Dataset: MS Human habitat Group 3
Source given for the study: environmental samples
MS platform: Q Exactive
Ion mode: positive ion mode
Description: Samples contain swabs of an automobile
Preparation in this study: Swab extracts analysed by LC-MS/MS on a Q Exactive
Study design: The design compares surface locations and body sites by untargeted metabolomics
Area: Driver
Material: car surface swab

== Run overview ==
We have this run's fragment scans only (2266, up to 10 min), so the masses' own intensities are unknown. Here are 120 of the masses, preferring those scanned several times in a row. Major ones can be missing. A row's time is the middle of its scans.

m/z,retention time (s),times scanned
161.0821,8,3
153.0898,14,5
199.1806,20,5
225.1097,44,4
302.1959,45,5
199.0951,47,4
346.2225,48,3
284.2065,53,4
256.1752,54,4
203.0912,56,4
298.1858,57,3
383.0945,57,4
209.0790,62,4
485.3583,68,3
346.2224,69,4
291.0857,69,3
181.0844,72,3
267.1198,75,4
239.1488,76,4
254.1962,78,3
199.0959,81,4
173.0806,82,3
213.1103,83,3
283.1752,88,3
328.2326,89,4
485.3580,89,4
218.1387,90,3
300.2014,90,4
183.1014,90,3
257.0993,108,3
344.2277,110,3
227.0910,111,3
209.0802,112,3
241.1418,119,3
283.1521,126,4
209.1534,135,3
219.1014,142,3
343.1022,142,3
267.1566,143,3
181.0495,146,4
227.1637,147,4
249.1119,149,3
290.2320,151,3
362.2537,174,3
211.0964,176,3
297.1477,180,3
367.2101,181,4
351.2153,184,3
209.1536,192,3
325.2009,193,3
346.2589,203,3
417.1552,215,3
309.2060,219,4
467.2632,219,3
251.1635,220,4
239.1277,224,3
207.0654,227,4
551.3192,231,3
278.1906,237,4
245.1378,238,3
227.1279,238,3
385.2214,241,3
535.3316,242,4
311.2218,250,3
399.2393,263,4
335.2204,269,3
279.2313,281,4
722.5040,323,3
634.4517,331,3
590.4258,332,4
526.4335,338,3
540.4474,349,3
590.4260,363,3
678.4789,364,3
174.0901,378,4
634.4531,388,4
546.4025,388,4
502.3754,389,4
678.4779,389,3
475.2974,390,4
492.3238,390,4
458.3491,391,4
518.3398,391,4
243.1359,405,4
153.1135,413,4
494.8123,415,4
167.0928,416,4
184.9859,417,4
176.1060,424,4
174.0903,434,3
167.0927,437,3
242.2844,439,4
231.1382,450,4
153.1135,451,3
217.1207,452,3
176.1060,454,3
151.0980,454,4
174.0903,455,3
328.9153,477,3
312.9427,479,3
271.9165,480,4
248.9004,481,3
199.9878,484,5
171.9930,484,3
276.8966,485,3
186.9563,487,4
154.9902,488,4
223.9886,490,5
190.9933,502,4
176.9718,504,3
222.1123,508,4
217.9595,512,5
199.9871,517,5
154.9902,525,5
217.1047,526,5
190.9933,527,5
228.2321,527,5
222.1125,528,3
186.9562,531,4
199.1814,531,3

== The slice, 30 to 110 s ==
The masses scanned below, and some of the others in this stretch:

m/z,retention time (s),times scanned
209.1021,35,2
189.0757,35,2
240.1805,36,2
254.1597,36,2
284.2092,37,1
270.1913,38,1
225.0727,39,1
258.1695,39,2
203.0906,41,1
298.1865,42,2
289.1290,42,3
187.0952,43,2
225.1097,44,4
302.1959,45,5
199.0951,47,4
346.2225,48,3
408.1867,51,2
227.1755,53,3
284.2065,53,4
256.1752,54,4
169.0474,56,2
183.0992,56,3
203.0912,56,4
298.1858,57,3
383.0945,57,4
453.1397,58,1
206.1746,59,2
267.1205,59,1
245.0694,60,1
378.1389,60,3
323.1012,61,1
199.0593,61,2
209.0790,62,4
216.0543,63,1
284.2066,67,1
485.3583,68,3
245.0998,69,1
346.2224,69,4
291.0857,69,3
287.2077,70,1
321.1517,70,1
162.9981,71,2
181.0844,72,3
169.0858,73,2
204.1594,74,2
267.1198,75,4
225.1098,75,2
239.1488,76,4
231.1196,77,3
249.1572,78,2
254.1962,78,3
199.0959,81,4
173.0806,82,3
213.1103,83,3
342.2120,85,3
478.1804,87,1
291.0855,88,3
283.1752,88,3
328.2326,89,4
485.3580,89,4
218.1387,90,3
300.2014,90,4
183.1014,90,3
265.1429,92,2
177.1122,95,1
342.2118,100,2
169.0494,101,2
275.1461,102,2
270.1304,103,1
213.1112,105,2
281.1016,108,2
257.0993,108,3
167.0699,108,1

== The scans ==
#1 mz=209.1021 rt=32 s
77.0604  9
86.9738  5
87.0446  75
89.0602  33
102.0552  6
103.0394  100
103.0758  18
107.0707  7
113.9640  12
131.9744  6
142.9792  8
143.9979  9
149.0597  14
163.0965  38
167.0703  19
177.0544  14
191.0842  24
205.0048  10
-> Composition C8H17O6+; not identified further. A better scan would help confirm this.
Assigned peaks: m/z 77.0604 C3H9O2+ | m/z 87.0446 C4H7O2+ | m/z 89.0602 C4H9O2+ | m/z 103.0394 C4H7O3+ | m/z 103.0758 C5H11O2+ | m/z 107.0707 C4H11O3+ | m/z 163.0965 C7H15O4+

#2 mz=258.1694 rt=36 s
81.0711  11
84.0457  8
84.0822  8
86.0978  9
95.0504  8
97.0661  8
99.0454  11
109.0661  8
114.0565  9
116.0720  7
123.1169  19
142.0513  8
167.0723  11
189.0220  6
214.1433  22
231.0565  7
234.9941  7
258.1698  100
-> Tentative composition C13H24NO4+. A better scan would help confirm this.

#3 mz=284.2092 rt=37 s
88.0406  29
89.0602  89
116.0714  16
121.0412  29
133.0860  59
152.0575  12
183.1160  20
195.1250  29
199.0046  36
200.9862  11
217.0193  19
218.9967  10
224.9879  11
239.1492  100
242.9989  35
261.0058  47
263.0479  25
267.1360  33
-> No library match. No confident formula.

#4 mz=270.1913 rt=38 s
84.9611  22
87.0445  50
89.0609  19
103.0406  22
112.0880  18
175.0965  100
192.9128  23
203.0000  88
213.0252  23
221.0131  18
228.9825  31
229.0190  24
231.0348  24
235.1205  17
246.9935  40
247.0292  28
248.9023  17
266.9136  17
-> Tentative composition C11H28NO6+. A better scan would help confirm this. Some main peaks are unassigned, so the spectrum may be mixed.

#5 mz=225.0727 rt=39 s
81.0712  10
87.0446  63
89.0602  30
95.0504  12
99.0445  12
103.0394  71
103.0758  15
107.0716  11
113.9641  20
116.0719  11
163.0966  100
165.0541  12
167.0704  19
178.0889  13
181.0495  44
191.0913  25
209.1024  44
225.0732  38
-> Tentative composition C9H14NaO5+. Another ion of the same compound would help confirm this.

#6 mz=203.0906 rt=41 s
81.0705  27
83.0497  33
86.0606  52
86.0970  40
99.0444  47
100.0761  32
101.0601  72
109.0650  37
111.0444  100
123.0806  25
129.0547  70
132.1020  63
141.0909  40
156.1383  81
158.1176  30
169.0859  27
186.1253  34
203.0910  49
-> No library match. No confident formula. Fragments with one fitting formula: 129.0547 C6H9O3+, 111.0444 C6H7O2+, 109.0650 C7H9O+, 101.0601 C5H9O2+, 100.0761 C5H10NO+, 99.0444 C5H7O2+, 86.0606 C4H8NO+, 83.0497 C5H7O+, 81.0705 C6H9+.

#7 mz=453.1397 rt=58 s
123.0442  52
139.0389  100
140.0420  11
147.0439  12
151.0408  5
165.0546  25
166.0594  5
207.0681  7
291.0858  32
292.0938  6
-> Tentatively Catechin 7-O-glucopyranoside, OCC1OC(Oc2cc(O)c3c(c2)OC(c2ccc(O)c(O)c2)C(O)C3)C(O)C(O)C1O or a related isomer (C21H24O11, [M+H]+). Class: Flavonoids.
Assigned peaks: m/z 123.0442 C7H7O2+ | m/z 139.0389 C7H7O3+ | m/z 147.0439 C9H7O2+ | m/z 165.0546 C9H9O3+ | m/z 291.0858 C15H15O6+

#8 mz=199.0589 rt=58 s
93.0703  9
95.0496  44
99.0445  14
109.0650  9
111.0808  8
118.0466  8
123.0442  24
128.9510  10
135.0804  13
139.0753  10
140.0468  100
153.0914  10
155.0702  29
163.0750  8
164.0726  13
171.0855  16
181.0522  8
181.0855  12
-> Tentatively Syringic acid, COc1cc(C(=O)O)cc(OC)c1O or a related isomer (C9H10O5, [M+H]+). Class: Benzene and substituted derivatives.
Chance of each structure for C9H10O5 [M+H]+: Syringic acid, COc1cc(C(=O)O)cc(OC)c1O: 0.33 | 3-Hydroxy-4,5-dimethoxybenzoic acid, COc1cc(C(=O)O)cc(O)c1OC: 0.16 | other: 0.51
Assigned peaks: m/z 93.0703 C7H9+ | m/z 95.0496 C6H7O+ | m/z 99.0445 C5H7O2+ | m/z 109.0650 C7H9O+ | m/z 111.0808 C7H11O+ | m/z 123.0442 C7H7O2+ | m/z 140.0468 C7H8O3+• | m/z 155.0702 C8H11O3+

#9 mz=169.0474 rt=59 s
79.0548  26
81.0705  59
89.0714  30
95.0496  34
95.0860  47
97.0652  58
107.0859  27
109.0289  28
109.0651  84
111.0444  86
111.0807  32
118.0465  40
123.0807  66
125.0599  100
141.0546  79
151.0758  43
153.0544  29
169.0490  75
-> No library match. No confident formula. Fragments with one fitting formula: 97.0652 C6H9O+, 89.0714 C3H9N2O+.

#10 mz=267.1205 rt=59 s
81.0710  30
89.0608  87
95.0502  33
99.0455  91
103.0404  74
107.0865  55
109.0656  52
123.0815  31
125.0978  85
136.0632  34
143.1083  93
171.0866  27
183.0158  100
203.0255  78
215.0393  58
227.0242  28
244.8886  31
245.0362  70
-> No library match. No confident formula. Fragments with one fitting formula: 109.0656 C7H9O+.

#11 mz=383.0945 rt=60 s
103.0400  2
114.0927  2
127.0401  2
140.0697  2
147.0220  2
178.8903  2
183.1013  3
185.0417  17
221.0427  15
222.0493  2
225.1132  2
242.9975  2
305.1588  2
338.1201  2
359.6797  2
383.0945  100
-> C15H20NaO10+; most likely C15H20O10 as [M+Na]+. No structure assigned.
Chance of each structure for C15H20O10 [M+Na]+: Benzoic acid + 1O, 2MeO, O-Hex, COc1cc(C(=O)OC2OC(CO)C(O)C(O)C2O)cc(OC)c1O: 0.11 | Glucosyringic acid, COc1cc(C(=O)O)cc(OC)c1OC1OC(CO)C(O)C(O)C1O: 0.10 | COc1cc(C(=O)OC2OC(CO)C(O)C(O)C2O)cc(O)c1OC: 0.06 | other: 0.73
Assigned peaks: m/z 103.0400 C4H7O3+ | m/z 127.0401 C6H7O3+ | m/z 183.1013 C10H15O3+ | m/z 185.0417 C6H10NaO5+ | m/z 221.0427 C9H10NaO5+ | m/z 222.0493 C9H11NaO5+• | m/z 225.1132 C12H17O4+ | m/z 383.0945 C15H20NaO10+ (precursor)

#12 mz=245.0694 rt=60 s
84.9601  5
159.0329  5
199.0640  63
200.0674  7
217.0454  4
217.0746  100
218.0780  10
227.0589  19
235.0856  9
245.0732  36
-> Reads as metal adduct ion.

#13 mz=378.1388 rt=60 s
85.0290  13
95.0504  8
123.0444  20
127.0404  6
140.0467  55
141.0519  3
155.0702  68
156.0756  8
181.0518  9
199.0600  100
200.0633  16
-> Comes out with scan 11, and together they fit one molecule, C15H20O10, as [M+Na]+ there and [M+NH4]+ here. Glucosyringic acid, COc1cc(C(=O)O)cc(OC)c1OC1OC(CO)C(O)C(O)C1O or a close isomer (C15H20O10, [M+NH4]+). Class: Tannins.
Chance of each structure for C15H20O10 [M+NH4]+: Glucosyringic acid, COc1cc(C(=O)O)cc(OC)c1OC1OC(CO)C(O)C(O)C1O: 0.40 | Benzoic acid + 1O, 2MeO, O-Hex, COc1cc(C(=O)OC2OC(CO)C(O)C(O)C2O)cc(OC)c1O: 0.12 | other: 0.48
Assigned peaks: m/z 85.0290 C4H5O2+ | m/z 123.0444 C7H7O2+ | m/z 140.0467 C7H8O3+• | m/z 155.0702 C8H11O3+ | m/z 199.0600 C9H11O5+

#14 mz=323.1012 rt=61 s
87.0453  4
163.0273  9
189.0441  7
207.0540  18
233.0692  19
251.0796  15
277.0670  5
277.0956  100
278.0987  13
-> Reads as metal adduct ion.

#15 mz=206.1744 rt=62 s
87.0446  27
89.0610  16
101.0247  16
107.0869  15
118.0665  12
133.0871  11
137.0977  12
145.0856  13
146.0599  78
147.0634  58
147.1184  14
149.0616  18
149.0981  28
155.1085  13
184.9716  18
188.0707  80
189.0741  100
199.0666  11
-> Composition C10H24NO3+; not identified further. A better scan would help confirm this. Some main peaks are unassigned, so the spectrum may be mixed.

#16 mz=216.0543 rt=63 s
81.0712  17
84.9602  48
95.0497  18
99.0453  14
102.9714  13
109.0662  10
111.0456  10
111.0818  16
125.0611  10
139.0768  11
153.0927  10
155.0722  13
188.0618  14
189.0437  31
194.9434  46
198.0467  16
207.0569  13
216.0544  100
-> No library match. No confident formula. Precursor loses HCN to 189.0437. Fragments with one fitting formula: 95.0497 C6H7O+.

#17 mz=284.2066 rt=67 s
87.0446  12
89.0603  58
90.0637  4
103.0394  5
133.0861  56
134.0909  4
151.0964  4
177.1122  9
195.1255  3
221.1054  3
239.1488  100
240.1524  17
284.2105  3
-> [M+NH4]+ of C12H26O6; best candidate, uncertain: 3,6,9,12,15-Pentaoxaheptadecan-1-ol, CCOCCOCCOCCOCCOCCO. Class: Organooxygen compounds.
Chance of each structure for C12H26O6 [M+NH4]+: 3,6,9,12,15-Pentaoxaheptadecan-1-ol, CCOCCOCCOCCOCCOCCO: 0.54 | other: 0.46
Assigned peaks: m/z 87.0446 C4H7O2+ | m/z 89.0603 C4H9O2+ | m/z 103.0394 C4H7O3+ | m/z 151.0964 C6H15O4+ | m/z 239.1488 C10H23O6+ | m/z 284.2105 C12H30NO6+ (precursor)

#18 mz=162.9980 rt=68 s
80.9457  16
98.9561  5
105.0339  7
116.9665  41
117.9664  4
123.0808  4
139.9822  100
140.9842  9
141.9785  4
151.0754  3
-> Reads as inorganic or metal-containing ion.

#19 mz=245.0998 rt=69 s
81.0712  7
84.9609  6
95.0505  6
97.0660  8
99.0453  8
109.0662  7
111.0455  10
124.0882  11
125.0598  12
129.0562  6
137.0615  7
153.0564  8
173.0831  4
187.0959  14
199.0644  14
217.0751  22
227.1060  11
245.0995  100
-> Composition C9H18NaO6+; not identified further. Another ion of the same compound would help confirm this.

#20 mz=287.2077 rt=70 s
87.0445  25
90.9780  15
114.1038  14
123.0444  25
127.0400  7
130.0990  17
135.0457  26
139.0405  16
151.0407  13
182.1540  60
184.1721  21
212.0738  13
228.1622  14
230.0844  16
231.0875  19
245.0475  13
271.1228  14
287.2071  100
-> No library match. No confident formula. Fragments with one fitting formula: 87.0445 C4H7O2+.

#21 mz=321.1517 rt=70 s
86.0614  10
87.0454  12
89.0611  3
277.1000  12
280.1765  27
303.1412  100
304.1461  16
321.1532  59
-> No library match. No confident formula. Precursor loses H2O to 303.1412.

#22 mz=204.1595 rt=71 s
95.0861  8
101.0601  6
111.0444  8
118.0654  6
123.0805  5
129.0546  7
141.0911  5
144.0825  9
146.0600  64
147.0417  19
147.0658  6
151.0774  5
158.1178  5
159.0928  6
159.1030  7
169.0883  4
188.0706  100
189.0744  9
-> Tentative composition C10H22NO3+. The call may need more than this one scan. Some main peaks are unassigned, so the spectrum may be mixed.

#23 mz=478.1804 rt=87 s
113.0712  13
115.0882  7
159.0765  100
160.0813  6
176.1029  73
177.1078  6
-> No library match. No confident formula. Fragments with one fitting formula: 159.0765 C6H11N2O3+, 113.0712 C5H9N2O+.

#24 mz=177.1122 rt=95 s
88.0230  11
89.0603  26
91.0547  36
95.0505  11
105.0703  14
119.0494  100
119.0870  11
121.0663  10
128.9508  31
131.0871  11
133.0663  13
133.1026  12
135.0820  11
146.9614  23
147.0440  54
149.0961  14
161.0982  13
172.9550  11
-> C8H17O4+; most likely C8H16O4 as [M+H]+. No structure assigned. Some main peaks are unassigned, so the spectrum may be mixed.

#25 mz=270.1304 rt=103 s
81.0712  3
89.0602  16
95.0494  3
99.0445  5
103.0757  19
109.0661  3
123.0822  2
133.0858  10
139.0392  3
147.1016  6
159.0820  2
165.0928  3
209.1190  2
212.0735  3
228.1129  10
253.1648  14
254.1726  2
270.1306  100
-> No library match. No confident formula. Fragments with one fitting formula: 147.1016 C7H15O3+, 103.0757 C5H11O2+, 99.0445 C5H7O2+, 89.0602 C4H9O2+.

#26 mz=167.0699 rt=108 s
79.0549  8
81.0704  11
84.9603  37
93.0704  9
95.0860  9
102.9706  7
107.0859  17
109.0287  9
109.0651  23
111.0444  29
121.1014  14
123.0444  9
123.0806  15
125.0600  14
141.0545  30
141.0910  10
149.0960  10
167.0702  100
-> Composition C9H11O3+; not identified further.
Assigned peaks: m/z 79.0549 C6H7+ | m/z 81.0704 C6H9+ | m/z 93.0704 C7H9+ | m/z 95.0860 C7H11+ | m/z 109.0287 C6H5O2+ | m/z 109.0651 C7H9O+ | m/z 111.0444 C6H7O2+ | m/z 123.0444 C7H7O2+ | m/z 125.0600 C7H9O2+ | m/z 141.0545 C7H9O3+ | m/z 167.0702 C9H11O3+ (precursor)

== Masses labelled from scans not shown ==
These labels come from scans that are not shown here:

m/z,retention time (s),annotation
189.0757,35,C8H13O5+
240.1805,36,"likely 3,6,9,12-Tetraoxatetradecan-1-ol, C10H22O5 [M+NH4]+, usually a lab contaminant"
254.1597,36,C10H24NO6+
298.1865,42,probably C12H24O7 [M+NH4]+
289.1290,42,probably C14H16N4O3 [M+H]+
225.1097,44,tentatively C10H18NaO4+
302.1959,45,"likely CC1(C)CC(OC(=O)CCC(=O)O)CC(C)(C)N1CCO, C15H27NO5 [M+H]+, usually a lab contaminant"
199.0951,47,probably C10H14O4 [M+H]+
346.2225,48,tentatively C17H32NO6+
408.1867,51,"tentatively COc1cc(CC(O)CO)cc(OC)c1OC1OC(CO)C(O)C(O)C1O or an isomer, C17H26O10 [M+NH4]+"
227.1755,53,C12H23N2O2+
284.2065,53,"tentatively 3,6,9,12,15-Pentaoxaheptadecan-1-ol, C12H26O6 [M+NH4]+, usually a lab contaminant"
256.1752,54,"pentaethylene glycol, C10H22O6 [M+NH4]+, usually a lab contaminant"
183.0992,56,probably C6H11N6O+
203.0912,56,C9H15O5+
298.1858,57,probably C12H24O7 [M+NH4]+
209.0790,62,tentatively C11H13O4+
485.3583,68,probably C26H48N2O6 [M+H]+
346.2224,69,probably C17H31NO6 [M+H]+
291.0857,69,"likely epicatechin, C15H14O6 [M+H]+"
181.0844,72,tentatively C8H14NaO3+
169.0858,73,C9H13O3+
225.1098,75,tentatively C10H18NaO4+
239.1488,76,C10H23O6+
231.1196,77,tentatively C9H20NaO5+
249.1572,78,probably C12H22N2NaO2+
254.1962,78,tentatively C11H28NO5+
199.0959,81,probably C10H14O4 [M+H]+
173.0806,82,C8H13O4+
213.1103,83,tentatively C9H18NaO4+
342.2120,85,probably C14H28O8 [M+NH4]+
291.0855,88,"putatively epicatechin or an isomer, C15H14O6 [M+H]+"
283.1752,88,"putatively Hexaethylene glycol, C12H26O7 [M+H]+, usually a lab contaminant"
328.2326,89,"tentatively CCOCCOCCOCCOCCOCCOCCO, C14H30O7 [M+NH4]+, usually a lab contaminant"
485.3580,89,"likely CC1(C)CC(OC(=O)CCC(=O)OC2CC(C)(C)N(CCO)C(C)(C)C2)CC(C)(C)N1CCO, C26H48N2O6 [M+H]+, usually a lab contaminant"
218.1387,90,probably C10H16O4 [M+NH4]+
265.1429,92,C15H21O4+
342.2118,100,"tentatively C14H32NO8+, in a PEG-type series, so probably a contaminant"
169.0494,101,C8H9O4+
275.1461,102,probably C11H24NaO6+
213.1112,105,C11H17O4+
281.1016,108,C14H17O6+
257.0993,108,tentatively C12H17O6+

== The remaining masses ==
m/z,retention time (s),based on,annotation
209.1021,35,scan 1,probably C8H17O6+
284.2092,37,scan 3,unlabelled
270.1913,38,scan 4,tentatively C11H28NO6+ (the spectrum may be mixed)
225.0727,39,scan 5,tentatively C9H14NaO5+
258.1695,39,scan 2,tentatively C13H24NO4+
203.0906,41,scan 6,unlabelled
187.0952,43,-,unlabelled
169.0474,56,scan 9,unlabelled
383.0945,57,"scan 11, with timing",probably [M+Na]+ of the molecule that gives 378.1389 (Glucosyringic acid or an isomer)
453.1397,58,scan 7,"tentatively Catechin 7-O-glucopyranoside or an isomer, C21H24O11 [M+H]+"
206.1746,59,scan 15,probably C10H24NO3+ (the spectrum may be mixed)
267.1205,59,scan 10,unlabelled
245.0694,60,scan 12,probably a metal adduct ion
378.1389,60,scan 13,"Glucosyringic acid or an isomer, C15H20O10 [M+NH4]+"
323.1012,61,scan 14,probably a metal adduct ion
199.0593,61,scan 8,"tentatively Syringic acid or an isomer, C9H10O5 [M+H]+"
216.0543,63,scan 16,unlabelled
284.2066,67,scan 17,"tentatively 3,6,9,12,15-Pentaoxaheptadecan-1-ol, C12H26O6 [M+NH4]+, usually a lab contaminant"
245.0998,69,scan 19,probably C9H18NaO6+
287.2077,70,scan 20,unlabelled
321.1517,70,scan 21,unlabelled
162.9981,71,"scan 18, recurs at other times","probably an inorganic or metal-containing ion (perhaps background, or a peak's tail)"
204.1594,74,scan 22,tentatively C10H22NO3+ (the spectrum may be mixed)
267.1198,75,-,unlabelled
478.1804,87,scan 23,unlabelled
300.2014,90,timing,"probably [M+NH4]+ of the molecule that gives 283.1752 (putatively Hexaethylene glycol), usually a lab contaminant"
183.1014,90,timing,probably [M+H-H2O]+ of the molecule that gives 218.1387 (C10H16O4)
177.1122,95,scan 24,probably C8H16O4 [M+H]+ (the spectrum may be mixed)
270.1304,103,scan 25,unlabelled
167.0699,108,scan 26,C9H11O3+

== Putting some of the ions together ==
- At 60 s, 2 masses probably come from one molecule, Glucosyringic acid or an isomer (C15H20O10): 378.1389 [M+NH4]+ and 383.0945 [M+Na]+.
- At 88 s, 2 masses probably come from one molecule, putatively Hexaethylene glycol (C12H26O7), usually a lab contaminant: 283.1752 [M+H]+ and 300.2014 [M+NH4]+.
- At 90 s, 2 masses probably come from one molecule, C10H16O4: 218.1387 [M+NH4]+ and 183.1014 [M+H-H2O]+.